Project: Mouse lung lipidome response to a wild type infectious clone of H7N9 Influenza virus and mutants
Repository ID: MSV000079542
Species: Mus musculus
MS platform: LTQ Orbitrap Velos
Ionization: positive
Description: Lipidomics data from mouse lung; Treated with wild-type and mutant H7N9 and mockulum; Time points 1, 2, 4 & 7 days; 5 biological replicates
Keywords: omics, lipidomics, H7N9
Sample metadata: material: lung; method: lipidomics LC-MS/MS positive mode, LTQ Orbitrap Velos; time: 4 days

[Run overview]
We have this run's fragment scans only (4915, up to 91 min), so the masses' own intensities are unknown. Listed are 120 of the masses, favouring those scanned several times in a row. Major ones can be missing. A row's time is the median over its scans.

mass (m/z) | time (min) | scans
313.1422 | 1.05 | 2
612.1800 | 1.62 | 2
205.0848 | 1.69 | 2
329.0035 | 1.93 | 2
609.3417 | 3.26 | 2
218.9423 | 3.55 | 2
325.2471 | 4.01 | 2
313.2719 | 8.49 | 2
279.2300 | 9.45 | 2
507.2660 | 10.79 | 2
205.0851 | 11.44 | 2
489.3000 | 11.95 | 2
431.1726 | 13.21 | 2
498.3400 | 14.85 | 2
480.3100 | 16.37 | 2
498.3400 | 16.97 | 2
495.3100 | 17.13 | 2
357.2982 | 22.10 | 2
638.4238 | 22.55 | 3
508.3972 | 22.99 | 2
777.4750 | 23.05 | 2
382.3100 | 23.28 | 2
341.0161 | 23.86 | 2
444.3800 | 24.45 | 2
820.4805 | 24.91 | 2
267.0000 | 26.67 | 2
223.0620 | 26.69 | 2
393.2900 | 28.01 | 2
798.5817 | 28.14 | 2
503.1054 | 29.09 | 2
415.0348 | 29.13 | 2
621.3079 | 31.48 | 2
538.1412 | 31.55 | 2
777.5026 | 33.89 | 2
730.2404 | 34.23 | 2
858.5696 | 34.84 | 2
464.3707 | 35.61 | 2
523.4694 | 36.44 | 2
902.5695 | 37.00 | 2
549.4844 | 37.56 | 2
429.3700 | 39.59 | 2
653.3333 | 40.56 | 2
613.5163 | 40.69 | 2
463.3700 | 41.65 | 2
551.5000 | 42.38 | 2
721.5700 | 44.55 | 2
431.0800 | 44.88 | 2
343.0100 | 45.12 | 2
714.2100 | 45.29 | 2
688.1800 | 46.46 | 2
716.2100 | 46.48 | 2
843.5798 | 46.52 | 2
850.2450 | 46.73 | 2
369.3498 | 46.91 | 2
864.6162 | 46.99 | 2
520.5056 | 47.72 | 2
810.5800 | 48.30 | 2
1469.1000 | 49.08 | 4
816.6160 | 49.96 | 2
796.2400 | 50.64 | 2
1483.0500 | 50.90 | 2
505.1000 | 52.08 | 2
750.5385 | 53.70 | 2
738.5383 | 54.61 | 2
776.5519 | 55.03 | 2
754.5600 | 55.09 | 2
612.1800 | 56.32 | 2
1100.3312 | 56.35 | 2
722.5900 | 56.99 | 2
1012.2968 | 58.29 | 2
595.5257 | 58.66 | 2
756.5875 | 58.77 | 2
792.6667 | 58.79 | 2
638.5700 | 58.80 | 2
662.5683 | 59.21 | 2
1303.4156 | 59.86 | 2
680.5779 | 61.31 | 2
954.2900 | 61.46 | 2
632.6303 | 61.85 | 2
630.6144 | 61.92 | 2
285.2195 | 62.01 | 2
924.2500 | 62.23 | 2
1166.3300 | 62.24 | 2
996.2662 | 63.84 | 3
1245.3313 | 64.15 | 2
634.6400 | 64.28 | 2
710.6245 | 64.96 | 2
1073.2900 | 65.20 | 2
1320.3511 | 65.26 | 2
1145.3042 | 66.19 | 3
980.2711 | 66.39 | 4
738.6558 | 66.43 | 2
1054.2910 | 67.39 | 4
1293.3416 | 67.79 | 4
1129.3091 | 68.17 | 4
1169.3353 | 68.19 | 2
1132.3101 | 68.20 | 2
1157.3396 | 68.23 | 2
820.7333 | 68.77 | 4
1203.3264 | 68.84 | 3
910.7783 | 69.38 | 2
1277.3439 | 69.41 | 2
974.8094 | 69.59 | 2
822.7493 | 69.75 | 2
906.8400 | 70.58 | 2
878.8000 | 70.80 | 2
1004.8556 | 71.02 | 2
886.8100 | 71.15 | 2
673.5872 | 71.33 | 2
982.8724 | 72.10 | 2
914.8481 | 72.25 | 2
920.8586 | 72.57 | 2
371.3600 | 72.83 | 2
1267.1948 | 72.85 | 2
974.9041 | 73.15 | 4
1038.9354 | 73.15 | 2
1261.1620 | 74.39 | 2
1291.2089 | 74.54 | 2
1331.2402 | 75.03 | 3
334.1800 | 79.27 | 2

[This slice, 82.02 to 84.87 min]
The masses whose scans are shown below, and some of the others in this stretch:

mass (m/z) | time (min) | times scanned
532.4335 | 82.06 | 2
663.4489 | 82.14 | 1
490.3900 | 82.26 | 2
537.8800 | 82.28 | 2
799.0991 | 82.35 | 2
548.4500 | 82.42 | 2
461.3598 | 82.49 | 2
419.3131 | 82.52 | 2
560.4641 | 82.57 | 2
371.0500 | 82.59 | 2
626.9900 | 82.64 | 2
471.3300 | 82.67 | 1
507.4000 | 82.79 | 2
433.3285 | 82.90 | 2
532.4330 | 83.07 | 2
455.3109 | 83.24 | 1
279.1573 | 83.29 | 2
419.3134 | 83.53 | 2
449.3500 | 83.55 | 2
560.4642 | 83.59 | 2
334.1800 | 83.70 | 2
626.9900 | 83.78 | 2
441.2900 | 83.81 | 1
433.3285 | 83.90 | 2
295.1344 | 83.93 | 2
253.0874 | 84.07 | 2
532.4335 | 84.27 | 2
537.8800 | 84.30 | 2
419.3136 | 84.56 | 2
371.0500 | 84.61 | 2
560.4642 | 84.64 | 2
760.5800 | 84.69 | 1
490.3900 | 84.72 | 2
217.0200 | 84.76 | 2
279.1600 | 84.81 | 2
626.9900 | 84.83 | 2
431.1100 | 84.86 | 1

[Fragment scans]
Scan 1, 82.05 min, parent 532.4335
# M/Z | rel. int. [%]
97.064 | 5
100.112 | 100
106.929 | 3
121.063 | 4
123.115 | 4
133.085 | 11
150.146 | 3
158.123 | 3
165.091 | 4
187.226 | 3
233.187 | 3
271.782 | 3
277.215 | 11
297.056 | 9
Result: Tentative composition C33H58NO4+. A better scan would help confirm this.
Assigned peaks:
97.064: C6H9O+
100.112: C6H14N+
121.063: C8H9O+
277.215: C18H29O2+

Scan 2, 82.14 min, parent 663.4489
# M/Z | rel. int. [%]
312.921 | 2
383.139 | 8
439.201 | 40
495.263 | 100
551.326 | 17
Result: Level 2: Tris(2,4-di-tert-butylphenyl)phosphate | C42H63O4P | [M+H]+ | CC(C)(C)c1ccc(OP(=O)(Oc2ccc(C(C)(C)C)cc2C(C)(C)C)Oc2ccc(C(C)(C)C)cc2C(C)(C)C)c(C(C)(C)C)c1 Regioisomers cannot be ruled out by MS2.
Assigned peaks:
383.139: C22H24O4P+
439.201: C26H32O4P+
495.263: C30H40O4P+
551.326: C34H48O4P+

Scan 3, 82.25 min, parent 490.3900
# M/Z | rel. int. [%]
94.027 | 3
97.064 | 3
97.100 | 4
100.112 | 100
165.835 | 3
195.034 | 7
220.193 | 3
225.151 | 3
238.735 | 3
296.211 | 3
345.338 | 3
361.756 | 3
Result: Low-mass fragments fit 100.112 C6H14N+. Tentative formulas, best first: C27H56NO4S+, score 0.31.

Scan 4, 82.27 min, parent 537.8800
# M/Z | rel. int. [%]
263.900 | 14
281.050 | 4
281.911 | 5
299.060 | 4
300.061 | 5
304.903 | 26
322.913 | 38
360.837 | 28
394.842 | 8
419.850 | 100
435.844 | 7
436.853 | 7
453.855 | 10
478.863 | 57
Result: Reads as inorganic or metal-containing ion.

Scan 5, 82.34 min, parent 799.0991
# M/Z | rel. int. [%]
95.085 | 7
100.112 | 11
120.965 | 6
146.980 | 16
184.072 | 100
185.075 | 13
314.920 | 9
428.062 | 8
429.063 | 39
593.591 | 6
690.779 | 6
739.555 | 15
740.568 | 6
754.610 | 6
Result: Low-mass fragments fit 100.112 C6H14N+, 95.085 C7H11+.

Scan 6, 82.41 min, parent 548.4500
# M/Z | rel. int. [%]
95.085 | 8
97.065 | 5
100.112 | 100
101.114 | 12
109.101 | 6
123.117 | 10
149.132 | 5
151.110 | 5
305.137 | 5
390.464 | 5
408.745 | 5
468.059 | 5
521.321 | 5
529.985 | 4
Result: Low-mass fragments fit 123.117 C9H15+, 109.101 C8H13+, 100.112 C6H14N+, 97.065 C6H9O+, 95.085 C7H11+. Tentative formulas, best first: C30H62NO7+, score 0.40.

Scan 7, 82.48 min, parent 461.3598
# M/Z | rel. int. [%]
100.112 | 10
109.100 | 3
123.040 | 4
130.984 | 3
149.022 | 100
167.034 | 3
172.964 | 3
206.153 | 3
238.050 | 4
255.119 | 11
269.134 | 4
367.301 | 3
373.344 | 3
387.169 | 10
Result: Tentative composition C29H49O4+. The call may need more than this one scan.
Assigned peaks:
149.022: C8H5O3+

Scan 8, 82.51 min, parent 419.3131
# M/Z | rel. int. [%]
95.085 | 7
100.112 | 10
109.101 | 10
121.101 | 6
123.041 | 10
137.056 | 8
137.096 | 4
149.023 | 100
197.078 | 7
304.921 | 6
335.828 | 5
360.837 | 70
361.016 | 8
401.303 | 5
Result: [M+H]+ of C26H42O4; a weak lead is Diisononyl phthalate, CC(C)CCCCCCOC(=O)c1ccccc1C(=O)OCCCCCCC(C)C or something close to it.
Chance of each structure for C26H42O4 [M+H]+:
Diisononyl phthalate, CC(C)CCCCCCOC(=O)c1ccccc1C(=O)OCCCCCCC(C)C 50%
none of these 50%
Assigned peaks:
95.085: C7H11+
109.101: C8H13+
121.101: C9H13+
149.023: C8H5O3+
401.303: C26H41O3+ (H2O lost)

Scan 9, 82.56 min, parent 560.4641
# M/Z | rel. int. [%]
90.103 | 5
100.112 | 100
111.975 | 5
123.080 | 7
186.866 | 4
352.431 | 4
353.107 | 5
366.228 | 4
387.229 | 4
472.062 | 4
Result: Tentative composition C35H62NO4+.
Assigned peaks:
100.112: C6H14N+
123.080: C8H11O+

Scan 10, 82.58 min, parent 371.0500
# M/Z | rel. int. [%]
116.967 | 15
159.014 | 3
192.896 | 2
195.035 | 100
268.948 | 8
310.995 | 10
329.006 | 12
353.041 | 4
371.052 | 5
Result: Tentative formulas, best first: C15H16FN2O4S2+, score 0.44.

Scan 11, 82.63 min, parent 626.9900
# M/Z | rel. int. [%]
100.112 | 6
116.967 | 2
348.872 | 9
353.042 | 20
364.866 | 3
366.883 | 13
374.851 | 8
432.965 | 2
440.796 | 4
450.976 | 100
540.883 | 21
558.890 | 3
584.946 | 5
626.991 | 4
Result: Reads as inorganic or metal-containing ion.

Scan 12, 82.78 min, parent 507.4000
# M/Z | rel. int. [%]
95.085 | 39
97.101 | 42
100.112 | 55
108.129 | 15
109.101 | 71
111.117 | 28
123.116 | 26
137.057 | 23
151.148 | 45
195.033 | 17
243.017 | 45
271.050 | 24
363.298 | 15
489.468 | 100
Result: Low-mass fragments fit 151.148 C11H19+, 123.116 C9H15+, 111.117 C8H15+, 109.101 C8H13+, 100.112 C6H14N+, 97.101 C7H13+, 95.085 C7H11+.

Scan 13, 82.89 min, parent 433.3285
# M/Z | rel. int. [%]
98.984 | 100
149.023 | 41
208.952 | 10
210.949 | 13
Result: Tentative composition C27H45O4+. Much of the strong signal is not assigned to this ion.

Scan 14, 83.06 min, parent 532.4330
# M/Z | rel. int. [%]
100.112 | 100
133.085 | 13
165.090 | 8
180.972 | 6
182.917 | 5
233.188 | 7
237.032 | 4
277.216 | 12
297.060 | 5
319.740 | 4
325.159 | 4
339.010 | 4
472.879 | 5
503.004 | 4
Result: Tentative composition C33H58NO4+. A better scan would help confirm this.
Assigned peaks:
100.112: C6H14N+
165.090: C10H13O2+
233.188: C16H25O+
277.216: C18H29O2+

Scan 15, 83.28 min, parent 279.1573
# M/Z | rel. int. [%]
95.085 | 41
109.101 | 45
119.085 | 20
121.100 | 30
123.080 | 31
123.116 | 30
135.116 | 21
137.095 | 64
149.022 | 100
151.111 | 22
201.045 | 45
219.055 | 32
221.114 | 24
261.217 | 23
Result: Ion C16H23O4+, likely [M+H]+ of C16H22O4; structure open.
Assigned peaks:
95.085: C7H11+
109.101: C8H13+
119.085: C9H11+
121.100: C9H13+
123.080: C8H11O+
123.116: C9H15+
135.116: C10H15+
137.095: C9H13O+
149.022: C8H5O3+
151.111: C10H15O+

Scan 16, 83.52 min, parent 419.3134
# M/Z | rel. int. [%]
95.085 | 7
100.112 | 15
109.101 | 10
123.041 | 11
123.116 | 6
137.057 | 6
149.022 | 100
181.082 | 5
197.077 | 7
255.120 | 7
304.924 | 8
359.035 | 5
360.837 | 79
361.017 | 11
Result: [M+H]+ of C26H42O4; a weak lead is Diisononyl phthalate, CC(C)CCCCCCOC(=O)c1ccccc1C(=O)OCCCCCCC(C)C or something close to it.

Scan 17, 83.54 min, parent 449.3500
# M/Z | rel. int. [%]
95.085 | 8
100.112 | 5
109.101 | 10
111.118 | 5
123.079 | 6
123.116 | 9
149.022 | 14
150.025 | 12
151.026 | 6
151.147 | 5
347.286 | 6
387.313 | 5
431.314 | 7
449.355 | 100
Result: Low-mass fragments fit 151.147 C11H19+, 123.116 C9H15+, 109.101 C8H13+, 100.112 C6H14N+, 95.085 C7H11+.

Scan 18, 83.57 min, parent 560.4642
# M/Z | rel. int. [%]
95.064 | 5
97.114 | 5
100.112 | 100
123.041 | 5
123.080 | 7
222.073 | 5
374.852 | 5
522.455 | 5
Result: The ion is C35H62NO4+. A better scan would help confirm this.
Assigned peaks:
100.112: C6H14N+
123.080: C8H11O+

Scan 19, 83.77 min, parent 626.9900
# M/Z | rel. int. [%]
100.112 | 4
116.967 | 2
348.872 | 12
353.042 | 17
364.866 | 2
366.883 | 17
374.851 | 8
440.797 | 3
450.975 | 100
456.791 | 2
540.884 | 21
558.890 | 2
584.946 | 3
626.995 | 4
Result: Reads as inorganic or metal-containing ion.

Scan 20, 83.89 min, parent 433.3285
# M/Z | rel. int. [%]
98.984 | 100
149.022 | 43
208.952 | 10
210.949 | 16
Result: Tentative composition C27H45O4+. Much of the strong signal is not assigned to this ion.

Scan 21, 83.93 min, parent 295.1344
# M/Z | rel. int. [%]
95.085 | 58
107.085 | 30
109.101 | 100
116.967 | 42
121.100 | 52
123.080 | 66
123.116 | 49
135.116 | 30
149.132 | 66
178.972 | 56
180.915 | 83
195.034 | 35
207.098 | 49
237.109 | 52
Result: Reads as siloxane background ion. A better scan would help confirm this.

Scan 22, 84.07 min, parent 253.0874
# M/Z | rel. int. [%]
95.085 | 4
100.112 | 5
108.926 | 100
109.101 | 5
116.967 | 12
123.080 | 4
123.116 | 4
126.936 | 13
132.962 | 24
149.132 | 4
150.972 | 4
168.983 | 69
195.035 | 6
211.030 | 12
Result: Low-mass fragments fit 109.101 C8H13+.

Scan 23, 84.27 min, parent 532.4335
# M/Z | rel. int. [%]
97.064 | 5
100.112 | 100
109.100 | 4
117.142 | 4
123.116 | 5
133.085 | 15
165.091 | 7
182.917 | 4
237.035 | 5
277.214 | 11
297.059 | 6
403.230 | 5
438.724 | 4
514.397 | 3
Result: Tentative formulas, best first: C33H58NO4+, score 0.75. Assuming C33H58NO4+: fragment formulas: 277.214 C18H29O2+, 165.091 C10H13O2+, 123.116 C9H15+, 109.100 C8H13+, 100.112 C6H14N+, 97.064 C6H9O+.

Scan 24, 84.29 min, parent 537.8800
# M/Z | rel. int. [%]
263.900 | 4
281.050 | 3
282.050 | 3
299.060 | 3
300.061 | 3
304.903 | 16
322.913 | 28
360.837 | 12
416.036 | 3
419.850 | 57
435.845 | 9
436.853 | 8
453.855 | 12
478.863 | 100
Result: Reads as inorganic or metal-containing ion.

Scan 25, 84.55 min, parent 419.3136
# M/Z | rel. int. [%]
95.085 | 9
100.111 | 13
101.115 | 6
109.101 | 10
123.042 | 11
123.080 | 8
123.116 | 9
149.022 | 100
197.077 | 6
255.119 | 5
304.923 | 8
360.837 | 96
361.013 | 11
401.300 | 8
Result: [M+H]+ of C26H42O4; a weak lead is Diisononyl phthalate, CC(C)CCCCCCOC(=O)c1ccccc1C(=O)OCCCCCCC(C)C or something close to it.

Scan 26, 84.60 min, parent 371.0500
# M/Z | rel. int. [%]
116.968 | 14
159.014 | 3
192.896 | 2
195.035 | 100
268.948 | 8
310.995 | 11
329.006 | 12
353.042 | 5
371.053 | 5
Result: Tentative formulas, best first: C15H16FN2O4S2+, score 0.36.

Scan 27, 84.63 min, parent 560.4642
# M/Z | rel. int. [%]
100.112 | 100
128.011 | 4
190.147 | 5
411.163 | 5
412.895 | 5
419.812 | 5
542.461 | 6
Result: Tentative composition C35H62NO4+.
Assigned peaks:
100.112: C6H14N+

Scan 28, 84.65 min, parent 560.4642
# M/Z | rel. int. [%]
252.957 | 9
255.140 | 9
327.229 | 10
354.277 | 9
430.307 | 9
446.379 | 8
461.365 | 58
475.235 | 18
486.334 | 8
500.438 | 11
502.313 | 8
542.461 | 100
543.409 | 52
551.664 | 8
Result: Tentative composition C35H62NO4+.

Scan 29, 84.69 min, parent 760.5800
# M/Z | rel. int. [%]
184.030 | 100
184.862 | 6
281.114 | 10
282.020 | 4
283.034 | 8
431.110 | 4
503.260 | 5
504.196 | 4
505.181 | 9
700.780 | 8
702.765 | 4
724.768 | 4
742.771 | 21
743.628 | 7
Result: Probably PC 34:1, C42H82NO8P, as [M+H]+.
Assigned peaks:
281.114: C11H22O6P+

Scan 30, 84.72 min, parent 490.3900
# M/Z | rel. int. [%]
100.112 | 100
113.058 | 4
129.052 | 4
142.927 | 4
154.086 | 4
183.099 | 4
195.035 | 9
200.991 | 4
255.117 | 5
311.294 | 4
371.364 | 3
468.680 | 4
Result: Low-mass fragments fit 100.112 C6H14N+. Tentative formulas, best first: C27H56NO4S+, score 0.33.

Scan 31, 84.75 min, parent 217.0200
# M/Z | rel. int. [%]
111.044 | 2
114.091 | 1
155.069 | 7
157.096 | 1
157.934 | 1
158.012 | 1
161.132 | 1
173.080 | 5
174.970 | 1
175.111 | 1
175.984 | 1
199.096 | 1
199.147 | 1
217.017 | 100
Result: No confident match or formula.

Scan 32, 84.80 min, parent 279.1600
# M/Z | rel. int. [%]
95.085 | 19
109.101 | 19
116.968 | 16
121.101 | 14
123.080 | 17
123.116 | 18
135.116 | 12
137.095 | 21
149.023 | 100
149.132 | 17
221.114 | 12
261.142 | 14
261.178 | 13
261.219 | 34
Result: Low-mass fragments fit 149.132 C11H17+, 135.116 C10H15+, 123.116 C9H15+, 123.080 C8H11O+, 121.101 C9H13+, 109.101 C8H13+, 95.085 C7H11+.

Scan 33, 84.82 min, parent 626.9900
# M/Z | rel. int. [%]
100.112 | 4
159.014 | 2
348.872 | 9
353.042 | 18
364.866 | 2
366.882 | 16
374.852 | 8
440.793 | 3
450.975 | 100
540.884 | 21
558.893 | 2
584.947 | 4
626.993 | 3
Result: Reads as inorganic or metal-containing ion.

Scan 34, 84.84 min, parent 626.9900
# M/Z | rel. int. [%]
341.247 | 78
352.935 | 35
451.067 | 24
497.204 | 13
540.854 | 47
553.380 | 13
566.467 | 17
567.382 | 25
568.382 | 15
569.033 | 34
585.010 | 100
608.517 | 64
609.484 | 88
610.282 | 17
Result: Reads as inorganic or metal-containing ion. A better scan would help confirm this.

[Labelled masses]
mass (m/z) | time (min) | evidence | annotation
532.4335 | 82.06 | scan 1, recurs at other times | tentatively C33H58NO4+ (perhaps background, or a peak's tail)
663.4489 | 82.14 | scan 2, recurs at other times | putatively Tris(2,4-di-tert-butylphenyl)phosphate, C42H63O4P [M+H]+, usually a lab contaminant (perhaps background, or a peak's tail)
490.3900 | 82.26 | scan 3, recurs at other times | unknown (perhaps background, or a peak's tail)
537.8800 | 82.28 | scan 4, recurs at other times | probably an inorganic or metal-containing ion (perhaps background, or a peak's tail)
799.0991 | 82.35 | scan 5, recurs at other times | unknown (perhaps background, or a peak's tail)
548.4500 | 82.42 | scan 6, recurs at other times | unknown (perhaps background, or a peak's tail)
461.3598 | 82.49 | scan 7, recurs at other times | tentatively C29H49O4+ (perhaps background, or a peak's tail)
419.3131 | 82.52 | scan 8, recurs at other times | tentatively Diisononyl phthalate or an isomer, C26H42O4 [M+H]+, usually a lab contaminant (perhaps background, or a peak's tail)
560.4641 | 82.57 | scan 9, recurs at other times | tentatively C35H62NO4+ (perhaps background, or a peak's tail)
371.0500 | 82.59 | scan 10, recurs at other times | unknown (perhaps background, or a peak's tail)
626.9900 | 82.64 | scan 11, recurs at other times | probably an inorganic or metal-containing ion (perhaps background, or a peak's tail)
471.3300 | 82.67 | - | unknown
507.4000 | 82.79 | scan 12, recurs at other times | unknown (perhaps background, or a peak's tail)
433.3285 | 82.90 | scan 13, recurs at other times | tentatively C27H45O4+ (the spectrum may be mixed) (perhaps background, or a peak's tail)
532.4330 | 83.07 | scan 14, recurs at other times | tentatively C33H58NO4+ (perhaps background, or a peak's tail)
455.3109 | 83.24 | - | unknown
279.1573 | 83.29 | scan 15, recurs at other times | probably C16H22O4 [M+H]+ (perhaps background, or a peak's tail)
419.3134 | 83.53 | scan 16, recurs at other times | tentatively Diisononyl phthalate or an isomer, C26H42O4 [M+H]+, usually a lab contaminant (perhaps background, or a peak's tail)
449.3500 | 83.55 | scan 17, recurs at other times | unknown (perhaps background, or a peak's tail)
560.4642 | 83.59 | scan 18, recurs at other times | probably C35H62NO4+ (perhaps background, or a peak's tail)
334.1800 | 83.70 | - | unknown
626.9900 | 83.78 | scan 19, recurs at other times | probably an inorganic or metal-containing ion (perhaps background, or a peak's tail)
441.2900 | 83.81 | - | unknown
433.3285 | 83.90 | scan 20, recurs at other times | tentatively C27H45O4+ (the spectrum may be mixed) (perhaps background, or a peak's tail)
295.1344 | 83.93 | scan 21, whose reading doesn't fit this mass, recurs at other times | unknown (perhaps background, or a peak's tail)
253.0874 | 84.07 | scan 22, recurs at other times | unknown (perhaps background, or a peak's tail)
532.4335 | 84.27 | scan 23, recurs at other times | unknown (perhaps background, or a peak's tail)
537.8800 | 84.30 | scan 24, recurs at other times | probably an inorganic or metal-containing ion (perhaps background, or a peak's tail)
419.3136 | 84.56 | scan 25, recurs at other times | tentatively Diisononyl phthalate or an isomer, C26H42O4 [M+H]+, usually a lab contaminant (perhaps background, or a peak's tail)
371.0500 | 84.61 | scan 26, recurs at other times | unknown (perhaps background, or a peak's tail)
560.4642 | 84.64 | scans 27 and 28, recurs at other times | tentatively C35H62NO4+ (perhaps background, or a peak's tail)
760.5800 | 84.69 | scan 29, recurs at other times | likely PC 34:1, C42H82NO8P [M+H]+ (perhaps background, or a peak's tail)
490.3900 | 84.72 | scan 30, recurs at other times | unknown (perhaps background, or a peak's tail)
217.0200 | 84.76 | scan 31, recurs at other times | unknown (perhaps background, or a peak's tail)
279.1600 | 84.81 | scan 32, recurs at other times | unknown (perhaps background, or a peak's tail)
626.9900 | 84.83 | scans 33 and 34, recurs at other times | probably an inorganic or metal-containing ion (perhaps background, or a peak's tail)
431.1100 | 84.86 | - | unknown